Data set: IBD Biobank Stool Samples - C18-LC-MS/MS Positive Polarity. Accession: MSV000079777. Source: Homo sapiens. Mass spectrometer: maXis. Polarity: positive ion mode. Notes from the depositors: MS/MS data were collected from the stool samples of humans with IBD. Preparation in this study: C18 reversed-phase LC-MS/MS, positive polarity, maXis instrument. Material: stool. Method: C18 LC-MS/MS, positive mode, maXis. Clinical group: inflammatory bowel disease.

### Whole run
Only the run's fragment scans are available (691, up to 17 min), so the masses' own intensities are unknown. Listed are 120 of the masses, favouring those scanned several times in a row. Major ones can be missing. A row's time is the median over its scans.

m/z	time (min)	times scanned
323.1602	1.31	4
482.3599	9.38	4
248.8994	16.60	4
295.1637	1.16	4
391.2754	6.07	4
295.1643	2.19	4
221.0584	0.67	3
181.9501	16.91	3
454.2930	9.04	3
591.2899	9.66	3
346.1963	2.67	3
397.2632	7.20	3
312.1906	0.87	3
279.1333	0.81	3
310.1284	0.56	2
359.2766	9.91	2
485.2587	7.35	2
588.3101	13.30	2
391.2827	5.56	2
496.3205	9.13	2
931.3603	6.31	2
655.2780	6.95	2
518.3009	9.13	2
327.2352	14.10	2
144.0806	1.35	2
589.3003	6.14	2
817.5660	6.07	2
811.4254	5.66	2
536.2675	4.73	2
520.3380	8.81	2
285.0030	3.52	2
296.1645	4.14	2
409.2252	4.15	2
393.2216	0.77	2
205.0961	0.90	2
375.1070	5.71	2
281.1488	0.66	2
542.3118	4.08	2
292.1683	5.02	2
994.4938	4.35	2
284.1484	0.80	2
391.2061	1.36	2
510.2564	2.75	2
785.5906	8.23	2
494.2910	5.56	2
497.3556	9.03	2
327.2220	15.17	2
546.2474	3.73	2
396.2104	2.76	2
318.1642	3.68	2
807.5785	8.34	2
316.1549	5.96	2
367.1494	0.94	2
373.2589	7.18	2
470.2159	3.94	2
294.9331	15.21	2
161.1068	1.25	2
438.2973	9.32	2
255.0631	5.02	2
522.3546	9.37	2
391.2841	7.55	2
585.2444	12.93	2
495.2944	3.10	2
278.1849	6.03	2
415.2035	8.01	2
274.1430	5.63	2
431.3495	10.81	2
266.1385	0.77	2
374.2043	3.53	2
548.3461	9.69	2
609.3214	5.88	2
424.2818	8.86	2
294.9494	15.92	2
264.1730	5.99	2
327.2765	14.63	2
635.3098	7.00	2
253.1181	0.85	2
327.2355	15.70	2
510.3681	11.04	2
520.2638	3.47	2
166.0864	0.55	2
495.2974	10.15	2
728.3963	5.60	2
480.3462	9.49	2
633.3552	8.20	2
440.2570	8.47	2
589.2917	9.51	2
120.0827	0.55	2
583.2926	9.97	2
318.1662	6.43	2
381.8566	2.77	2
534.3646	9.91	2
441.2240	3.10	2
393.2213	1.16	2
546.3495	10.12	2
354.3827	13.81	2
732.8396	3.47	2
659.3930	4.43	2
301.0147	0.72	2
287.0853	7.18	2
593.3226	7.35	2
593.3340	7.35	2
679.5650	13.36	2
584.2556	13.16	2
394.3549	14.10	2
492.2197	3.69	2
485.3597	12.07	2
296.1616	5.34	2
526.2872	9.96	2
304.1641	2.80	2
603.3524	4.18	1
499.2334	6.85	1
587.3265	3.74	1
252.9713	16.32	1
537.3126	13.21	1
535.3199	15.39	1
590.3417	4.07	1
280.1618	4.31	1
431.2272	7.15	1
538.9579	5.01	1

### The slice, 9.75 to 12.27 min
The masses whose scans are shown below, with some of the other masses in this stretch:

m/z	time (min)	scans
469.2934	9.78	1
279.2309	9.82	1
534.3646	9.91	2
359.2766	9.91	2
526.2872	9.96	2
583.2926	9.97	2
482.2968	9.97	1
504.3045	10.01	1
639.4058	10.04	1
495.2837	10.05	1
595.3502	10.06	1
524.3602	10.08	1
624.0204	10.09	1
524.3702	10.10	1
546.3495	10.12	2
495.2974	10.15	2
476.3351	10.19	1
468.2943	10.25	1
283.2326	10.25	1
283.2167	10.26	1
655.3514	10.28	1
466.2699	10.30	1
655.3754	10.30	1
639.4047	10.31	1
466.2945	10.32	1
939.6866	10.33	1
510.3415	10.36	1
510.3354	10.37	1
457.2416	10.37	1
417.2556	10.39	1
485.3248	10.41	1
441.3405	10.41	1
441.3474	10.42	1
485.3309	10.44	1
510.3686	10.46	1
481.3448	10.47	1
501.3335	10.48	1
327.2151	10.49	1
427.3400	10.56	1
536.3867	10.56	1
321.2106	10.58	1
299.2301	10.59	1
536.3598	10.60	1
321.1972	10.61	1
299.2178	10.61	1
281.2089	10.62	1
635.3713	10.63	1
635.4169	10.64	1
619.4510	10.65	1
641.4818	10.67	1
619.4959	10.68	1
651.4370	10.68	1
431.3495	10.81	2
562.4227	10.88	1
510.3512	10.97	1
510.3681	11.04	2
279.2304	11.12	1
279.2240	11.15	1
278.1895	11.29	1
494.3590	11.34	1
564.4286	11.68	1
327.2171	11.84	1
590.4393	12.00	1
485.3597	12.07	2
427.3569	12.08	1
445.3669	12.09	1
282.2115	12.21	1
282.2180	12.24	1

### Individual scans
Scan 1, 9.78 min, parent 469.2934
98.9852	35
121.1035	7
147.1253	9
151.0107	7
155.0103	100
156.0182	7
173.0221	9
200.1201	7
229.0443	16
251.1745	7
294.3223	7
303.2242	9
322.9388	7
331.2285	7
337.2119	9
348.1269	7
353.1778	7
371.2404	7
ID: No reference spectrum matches. No formula scored well.

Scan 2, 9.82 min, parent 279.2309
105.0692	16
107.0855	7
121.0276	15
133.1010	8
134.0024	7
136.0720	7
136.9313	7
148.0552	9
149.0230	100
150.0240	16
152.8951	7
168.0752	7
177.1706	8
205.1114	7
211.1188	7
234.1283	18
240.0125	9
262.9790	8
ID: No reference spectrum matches. No formula scored well. By mass alone: 133.1010 C10H13+, 107.0855 C8H11+, 105.0692 C8H9+.

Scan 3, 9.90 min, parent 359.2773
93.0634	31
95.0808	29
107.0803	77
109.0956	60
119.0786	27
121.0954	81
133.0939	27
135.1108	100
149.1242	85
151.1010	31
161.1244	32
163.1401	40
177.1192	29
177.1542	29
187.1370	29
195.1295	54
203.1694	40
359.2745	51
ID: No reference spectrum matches. No formula scored well. By mass alone: 121.0954 C4H13N2O2+, 107.0803 C3H11N2O2+.

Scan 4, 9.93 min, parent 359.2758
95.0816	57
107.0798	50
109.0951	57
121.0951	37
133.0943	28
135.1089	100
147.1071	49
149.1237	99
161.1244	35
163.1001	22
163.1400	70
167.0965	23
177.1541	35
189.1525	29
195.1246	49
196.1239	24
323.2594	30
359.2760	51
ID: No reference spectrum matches. No formula scored well. By mass alone: 107.0798 C3H11N2O2+.

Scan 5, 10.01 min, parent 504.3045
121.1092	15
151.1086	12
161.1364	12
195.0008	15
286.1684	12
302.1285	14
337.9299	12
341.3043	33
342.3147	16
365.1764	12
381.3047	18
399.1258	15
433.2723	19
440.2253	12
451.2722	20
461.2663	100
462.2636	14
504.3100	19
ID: Best ion formula, uncertain: C25H47NO7P+. This spectrum alone may not be enough to confirm it.

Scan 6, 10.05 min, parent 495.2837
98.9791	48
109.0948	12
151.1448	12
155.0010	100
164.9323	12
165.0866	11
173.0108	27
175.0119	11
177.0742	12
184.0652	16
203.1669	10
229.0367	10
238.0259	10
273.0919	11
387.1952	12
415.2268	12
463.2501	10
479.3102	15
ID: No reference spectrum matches. No formula scored well.

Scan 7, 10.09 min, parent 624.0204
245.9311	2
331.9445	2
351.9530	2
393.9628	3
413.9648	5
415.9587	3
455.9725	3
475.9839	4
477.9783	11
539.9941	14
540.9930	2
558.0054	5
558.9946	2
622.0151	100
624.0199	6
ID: Reads as inorganic or metal-containing ion. Estimated probability 0.80.

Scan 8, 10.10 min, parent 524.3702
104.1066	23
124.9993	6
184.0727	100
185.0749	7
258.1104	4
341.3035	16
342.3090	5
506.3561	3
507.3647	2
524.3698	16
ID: LPC 18:0, C26H54NO7P, [M+H]+; lysophosphatidylcholine by its class-specific fragments.
Fragment ions: 104.1066: C5H14NO+; 124.9993: C2H6O4P+; 184.0727: C5H15NO4P+; 341.3035: C21H41O3+; 524.3698: precursor

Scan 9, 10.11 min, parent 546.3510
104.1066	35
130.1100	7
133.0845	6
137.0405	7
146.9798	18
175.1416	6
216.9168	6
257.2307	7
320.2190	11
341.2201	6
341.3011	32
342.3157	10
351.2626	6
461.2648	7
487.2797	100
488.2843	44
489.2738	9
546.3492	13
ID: Elutes with scan 8, and the two masses fit one molecule, C26H54NO7P, as [M+H]+ there and [M+Na]+ here. Lipid LPC 18:0 (C26H54NO7P, [M+Na]+); chains and positions are not fixed. Estimated probability 0.93.
Fragment ions: 104.1066: C5H14NO+; 146.9798: C2H5NaO4P+; 341.2201: C17H35NaO3P+; 341.3011: C21H41O3+; 342.3157: C24H40N+; 487.2797: C23H45NaO7P+ (loss of C3H9N); 546.3492: precursor

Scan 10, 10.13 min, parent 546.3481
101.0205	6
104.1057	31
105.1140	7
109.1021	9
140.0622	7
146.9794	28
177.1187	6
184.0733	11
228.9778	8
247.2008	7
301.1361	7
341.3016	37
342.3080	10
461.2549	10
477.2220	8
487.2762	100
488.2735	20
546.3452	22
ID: Comes out with scan 8, and the two masses fit one molecule, C26H54NO7P, as [M+H]+ there and [M+Na]+ here. Likely the lipid LPC 18:0 (C26H54NO7P, [M+Na]+). This scan alone may not settle the call. Estimated probability 0.86.
Fragment ions: 101.0205: C2H6NaO3+; 104.1057: C5H14NO+; 247.2008: C15H28NaO+; 341.3016: C21H41O3+; 487.2762: C23H45NaO7P+ (loss of C3H9N); 488.2735: C22H44NNaO7P+ (loss of C4H10); 546.3452: precursor

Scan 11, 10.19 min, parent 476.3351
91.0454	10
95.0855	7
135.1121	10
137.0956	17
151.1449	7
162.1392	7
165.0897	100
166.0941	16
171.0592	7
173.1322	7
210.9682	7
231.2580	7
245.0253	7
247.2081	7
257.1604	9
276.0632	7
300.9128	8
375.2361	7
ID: Best ion formula, uncertain: C28H46NO5+. Estimated probability 0.54.
Fragment ions: 95.0855: C7H11+; 137.0956: C9H13O+; 165.0897: C10H13O2+; 173.1322: C13H17+

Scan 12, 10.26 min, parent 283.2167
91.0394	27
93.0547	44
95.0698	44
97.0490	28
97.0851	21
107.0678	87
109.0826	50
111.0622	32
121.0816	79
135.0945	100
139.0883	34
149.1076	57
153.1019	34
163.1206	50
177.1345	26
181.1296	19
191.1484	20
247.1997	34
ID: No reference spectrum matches. No formula scored well.

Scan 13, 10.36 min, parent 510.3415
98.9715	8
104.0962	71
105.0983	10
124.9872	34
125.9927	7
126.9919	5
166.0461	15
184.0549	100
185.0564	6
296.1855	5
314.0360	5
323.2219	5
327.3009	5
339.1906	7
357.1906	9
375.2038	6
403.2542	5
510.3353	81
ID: Best ion formula, uncertain: C28H48NO7+. Much of the strong signal is not assigned to this ion.

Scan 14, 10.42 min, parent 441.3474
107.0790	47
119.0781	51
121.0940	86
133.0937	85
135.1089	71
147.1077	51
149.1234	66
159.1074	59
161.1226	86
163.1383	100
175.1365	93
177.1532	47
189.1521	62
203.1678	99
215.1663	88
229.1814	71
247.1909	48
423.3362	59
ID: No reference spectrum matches. No formula scored well. Mass differences fit H2O to 423.3362.

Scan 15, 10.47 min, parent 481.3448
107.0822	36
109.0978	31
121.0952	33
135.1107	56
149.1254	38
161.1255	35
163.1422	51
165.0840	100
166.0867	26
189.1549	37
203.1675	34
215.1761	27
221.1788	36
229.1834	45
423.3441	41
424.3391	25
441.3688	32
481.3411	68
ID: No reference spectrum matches. No formula scored well. By mass alone: 163.1422 C7H19N2O2+.

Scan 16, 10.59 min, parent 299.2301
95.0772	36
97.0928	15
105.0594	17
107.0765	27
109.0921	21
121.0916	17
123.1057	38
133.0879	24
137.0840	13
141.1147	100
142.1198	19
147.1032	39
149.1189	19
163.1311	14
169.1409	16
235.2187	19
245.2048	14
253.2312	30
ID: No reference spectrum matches. No formula scored well. By mass alone: 163.1311 C8H19O3+.

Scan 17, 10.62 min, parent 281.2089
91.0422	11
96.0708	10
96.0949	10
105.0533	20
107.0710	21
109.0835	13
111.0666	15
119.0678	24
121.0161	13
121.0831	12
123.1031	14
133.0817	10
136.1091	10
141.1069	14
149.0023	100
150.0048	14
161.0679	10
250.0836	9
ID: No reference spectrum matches. No formula scored well. By mass alone: 105.0533 C4H9O3+.

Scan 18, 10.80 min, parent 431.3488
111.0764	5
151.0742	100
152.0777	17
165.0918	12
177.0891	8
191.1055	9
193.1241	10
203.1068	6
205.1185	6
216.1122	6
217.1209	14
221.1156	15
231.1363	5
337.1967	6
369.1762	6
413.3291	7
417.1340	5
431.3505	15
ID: Best ion formula, uncertain: C28H47O3+. This scan alone may not settle the call. Estimated probability 0.80.
Fragment ions: 151.0742: C9H11O2+; 177.0891: C11H13O2+; 191.1055: C12H15O2+; 203.1068: C13H15O2+; 217.1209: C14H17O2+; 221.1156: C13H17O3+; 231.1363: C15H19O2+; 431.3505: precursor

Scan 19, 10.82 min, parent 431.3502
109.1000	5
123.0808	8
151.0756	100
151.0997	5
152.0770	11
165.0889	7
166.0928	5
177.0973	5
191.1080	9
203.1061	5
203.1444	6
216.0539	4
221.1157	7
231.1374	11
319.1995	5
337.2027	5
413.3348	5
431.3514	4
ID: Best ion formula, uncertain: C28H47O3+. This scan alone may not settle the call. Estimated probability 0.81.
Fragment ions: 109.1000: C8H13+; 123.0808: C8H11O+; 151.0756: C9H11O2+; 165.0889: C10H13O2+; 203.1061: C13H15O2+; 221.1157: C13H17O3+; 231.1374: C15H19O2+; 431.3514: precursor

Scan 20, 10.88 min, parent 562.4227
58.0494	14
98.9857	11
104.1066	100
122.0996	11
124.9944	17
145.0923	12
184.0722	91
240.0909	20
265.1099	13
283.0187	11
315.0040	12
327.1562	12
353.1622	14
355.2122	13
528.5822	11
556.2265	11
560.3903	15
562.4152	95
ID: Tentatively the lipid LPC O-22:2 (C30H60NO6P, [M+H]+).

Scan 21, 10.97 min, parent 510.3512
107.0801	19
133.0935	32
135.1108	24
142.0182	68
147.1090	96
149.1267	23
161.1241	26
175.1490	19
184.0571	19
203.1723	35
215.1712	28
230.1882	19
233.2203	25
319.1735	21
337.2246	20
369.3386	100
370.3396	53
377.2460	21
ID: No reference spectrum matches. No formula scored well. By mass alone: 149.1267 C6H17N2O2+, 107.0801 C3H11N2O2+.

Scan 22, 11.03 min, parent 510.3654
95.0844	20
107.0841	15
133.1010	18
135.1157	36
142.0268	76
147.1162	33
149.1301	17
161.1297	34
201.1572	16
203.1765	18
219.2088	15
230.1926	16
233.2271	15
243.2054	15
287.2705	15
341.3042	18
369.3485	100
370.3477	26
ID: [M+H]+ of C29H52NO4P; a weak lead is CC(C)CCCC(C)C1CCC2C3CC=C4CC(OP(=O)(O)OCCN)CCC4(C)C3CCC12C or something close to it. This scan alone may not settle the call. Estimated probability 0.60.
Fragment ions: 95.0844: C7H11+; 107.0841: C8H11+; 133.1010: C10H13+; 135.1157: C10H15+; 147.1162: C11H15+; 219.2088: C16H27+; 287.2705: C21H35+; 369.3485: C27H45+
Candidates, with the chance of each: CC(C)CCCC(C)C1CCC2C3CC=C4CC(OP(=O)(O)OCCN)CCC4(C)C3CCC12C as [M+H]+ 26%; CC(C)CCCC(C)C1CCC2C3CC=C4CC(OP5(=O)OCCO5)CCC4(C)C3CCC12C as [M+NH4]+ 8%; not listed 66%

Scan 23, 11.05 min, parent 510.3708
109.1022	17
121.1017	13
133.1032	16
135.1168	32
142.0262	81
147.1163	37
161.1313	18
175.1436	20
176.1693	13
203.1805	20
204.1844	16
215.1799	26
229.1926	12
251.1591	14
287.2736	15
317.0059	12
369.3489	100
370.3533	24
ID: [M+H]+ of C29H52NO4P; a weak lead is CC(C)CCCC(C)C1CCC2C3CC=C4CC(OP(=O)(O)OCCN)CCC4(C)C3CCC12C or something close to it. Estimated probability 0.66. Likely class: Steroids and steroid derivatives.
Fragment ions: 121.1017: C9H13+; 135.1168: C10H15+; 142.0262: C2H9NO4P+; 147.1163: C11H15+; 161.1313: C12H17+; 215.1799: C16H23+; 229.1926: C17H25+; 287.2736: C21H35+; 369.3489: C27H45+
Candidates, with the chance of each: CC(C)CCCC(C)C1CCC2C3CC=C4CC(OP(=O)(O)OCCN)CCC4(C)C3CCC12C as [M+H]+ 37%; CC(C)CCCC(C)C1CCC2C3CC=C4CC(OP5(=O)OCCO5)CCC4(C)C3CCC12C as [M+NH4]+ 12%; not listed 51%

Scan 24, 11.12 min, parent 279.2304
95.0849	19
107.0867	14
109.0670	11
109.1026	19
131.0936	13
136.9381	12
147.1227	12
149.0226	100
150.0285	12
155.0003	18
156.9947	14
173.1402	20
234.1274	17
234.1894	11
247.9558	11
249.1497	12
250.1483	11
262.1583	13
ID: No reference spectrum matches. No formula scored well. By mass alone: 95.0849 C7H11+.

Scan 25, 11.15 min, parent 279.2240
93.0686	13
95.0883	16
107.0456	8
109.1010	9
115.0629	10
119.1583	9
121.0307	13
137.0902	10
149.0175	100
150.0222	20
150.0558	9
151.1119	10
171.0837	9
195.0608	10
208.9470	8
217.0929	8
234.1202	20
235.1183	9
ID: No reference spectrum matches. No formula scored well.

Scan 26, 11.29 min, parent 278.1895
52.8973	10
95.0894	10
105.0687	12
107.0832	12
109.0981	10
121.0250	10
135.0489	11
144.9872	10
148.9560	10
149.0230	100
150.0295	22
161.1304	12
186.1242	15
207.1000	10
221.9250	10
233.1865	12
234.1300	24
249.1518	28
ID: Best ion formula, uncertain: C20H24N+. Much of the strong signal is not assigned to this ion.

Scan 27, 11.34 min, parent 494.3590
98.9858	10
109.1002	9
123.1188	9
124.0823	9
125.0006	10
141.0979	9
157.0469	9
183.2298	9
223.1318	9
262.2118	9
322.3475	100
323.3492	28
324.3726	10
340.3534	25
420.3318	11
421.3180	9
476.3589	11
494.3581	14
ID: Best ion formula, uncertain: C25H53NO6P+. Estimated probability 0.58.
Fragment ions: 109.1002: C8H13+; 223.1318: C13H19O3+; 322.3475: C22H44N+; 340.3534: C22H46NO+; 494.3581: precursor

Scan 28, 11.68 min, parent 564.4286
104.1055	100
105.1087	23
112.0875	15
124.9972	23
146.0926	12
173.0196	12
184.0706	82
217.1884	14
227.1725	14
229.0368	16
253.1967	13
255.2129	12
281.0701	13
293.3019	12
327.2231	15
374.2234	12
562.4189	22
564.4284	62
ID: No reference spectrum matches. No formula scored well. By mass alone: 104.1055 C5H14NO+. Often a marker: 104.1055 (choline); isomers are possible.

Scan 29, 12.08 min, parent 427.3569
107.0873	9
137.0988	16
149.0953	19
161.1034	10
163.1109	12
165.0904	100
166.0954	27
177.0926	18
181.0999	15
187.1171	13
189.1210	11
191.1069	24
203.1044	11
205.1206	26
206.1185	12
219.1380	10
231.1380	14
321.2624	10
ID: The ion is C29H47O2+. Estimated probability 0.95. Likely class: Prenol lipids.
Fragment ions: 149.0953: C10H13O+; 163.1109: C11H15O+; 165.0904: C10H13O2+; 181.0999: C14H13+; 191.1069: C12H15O2+; 203.1044: C13H15O2+; 205.1206: C13H17O2+; 219.1380: C14H19O2+; 231.1380: C15H19O2+

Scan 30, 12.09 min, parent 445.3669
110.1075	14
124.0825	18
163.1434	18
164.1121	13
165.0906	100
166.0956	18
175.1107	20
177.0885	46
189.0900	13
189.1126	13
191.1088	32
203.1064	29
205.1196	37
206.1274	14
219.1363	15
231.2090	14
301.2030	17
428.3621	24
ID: Best ion formula, uncertain: C29H49O3+. Much of the strong signal is not assigned to this ion.

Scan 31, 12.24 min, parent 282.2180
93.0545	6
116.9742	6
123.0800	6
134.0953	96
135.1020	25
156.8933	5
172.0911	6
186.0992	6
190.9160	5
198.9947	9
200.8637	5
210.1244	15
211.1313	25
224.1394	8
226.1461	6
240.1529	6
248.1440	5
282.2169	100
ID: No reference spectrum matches. Tentative formulas, best first: C13H33NO3P+, score 0.35. By mass alone: 134.0953 C9H12N+.

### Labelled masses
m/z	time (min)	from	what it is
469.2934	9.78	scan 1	unlabelled
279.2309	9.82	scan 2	unlabelled
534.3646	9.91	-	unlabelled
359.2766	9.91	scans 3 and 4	unlabelled
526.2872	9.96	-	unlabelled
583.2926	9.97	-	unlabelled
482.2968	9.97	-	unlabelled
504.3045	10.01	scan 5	tentatively C25H47NO7P+
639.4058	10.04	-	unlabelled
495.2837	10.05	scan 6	unlabelled
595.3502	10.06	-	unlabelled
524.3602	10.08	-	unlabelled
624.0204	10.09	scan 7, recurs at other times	probably an inorganic or metal-containing ion (perhaps background, or a peak's tail)
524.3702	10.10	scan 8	LPC 18:0, C26H54NO7P [M+H]+
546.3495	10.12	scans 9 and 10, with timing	probably [M+Na]+ of the molecule that gives 524.3702 (LPC 18:0)
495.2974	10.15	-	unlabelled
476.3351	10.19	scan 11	tentatively C28H46NO5+
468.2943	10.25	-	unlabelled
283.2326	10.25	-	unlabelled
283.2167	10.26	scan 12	unlabelled
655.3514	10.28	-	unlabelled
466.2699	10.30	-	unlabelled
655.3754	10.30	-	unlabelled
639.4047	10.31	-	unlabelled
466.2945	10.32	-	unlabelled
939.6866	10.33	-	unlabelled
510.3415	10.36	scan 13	tentatively C28H48NO7+ (the spectrum may be mixed)
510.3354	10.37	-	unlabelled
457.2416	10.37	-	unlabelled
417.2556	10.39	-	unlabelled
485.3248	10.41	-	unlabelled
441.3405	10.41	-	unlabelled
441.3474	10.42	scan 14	unlabelled
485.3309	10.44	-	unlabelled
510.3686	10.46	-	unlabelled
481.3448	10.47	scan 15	unlabelled
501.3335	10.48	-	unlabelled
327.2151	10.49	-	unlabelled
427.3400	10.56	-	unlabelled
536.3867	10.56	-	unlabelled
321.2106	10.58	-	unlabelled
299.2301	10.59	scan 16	unlabelled
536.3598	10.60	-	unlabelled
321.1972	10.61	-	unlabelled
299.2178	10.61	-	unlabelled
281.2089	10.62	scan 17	unlabelled
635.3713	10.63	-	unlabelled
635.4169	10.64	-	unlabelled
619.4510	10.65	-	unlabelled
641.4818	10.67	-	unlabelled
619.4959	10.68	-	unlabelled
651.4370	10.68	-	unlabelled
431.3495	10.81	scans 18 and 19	tentatively C28H47O3+
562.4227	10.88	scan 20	tentatively LPC O-22:2, C30H60NO6P [M+H]+
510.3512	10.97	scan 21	unlabelled
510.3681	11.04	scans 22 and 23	tentatively CC(C)CCCC(C)C1CCC2C3CC=C4CC(OP(=O)(O)OCCN)CCC4(C)C3CCC12C or an isomer, C29H52NO4P [M+H]+
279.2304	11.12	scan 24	unlabelled
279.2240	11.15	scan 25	unlabelled
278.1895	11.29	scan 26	tentatively C20H24N+ (the spectrum may be mixed)
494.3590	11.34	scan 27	tentatively C25H53NO6P+
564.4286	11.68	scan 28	unlabelled
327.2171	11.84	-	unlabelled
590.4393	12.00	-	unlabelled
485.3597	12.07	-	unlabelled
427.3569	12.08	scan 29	C29H47O2+
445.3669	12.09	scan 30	tentatively C29H49O3+ (the spectrum may be mixed)
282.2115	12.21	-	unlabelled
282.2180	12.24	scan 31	unlabelled

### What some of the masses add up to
- At 10.10 min, 2 masses probably come from one molecule, LPC 18:0 (C26H54NO7P): 524.3702 [M+H]+ and 546.3495 [M+Na]+.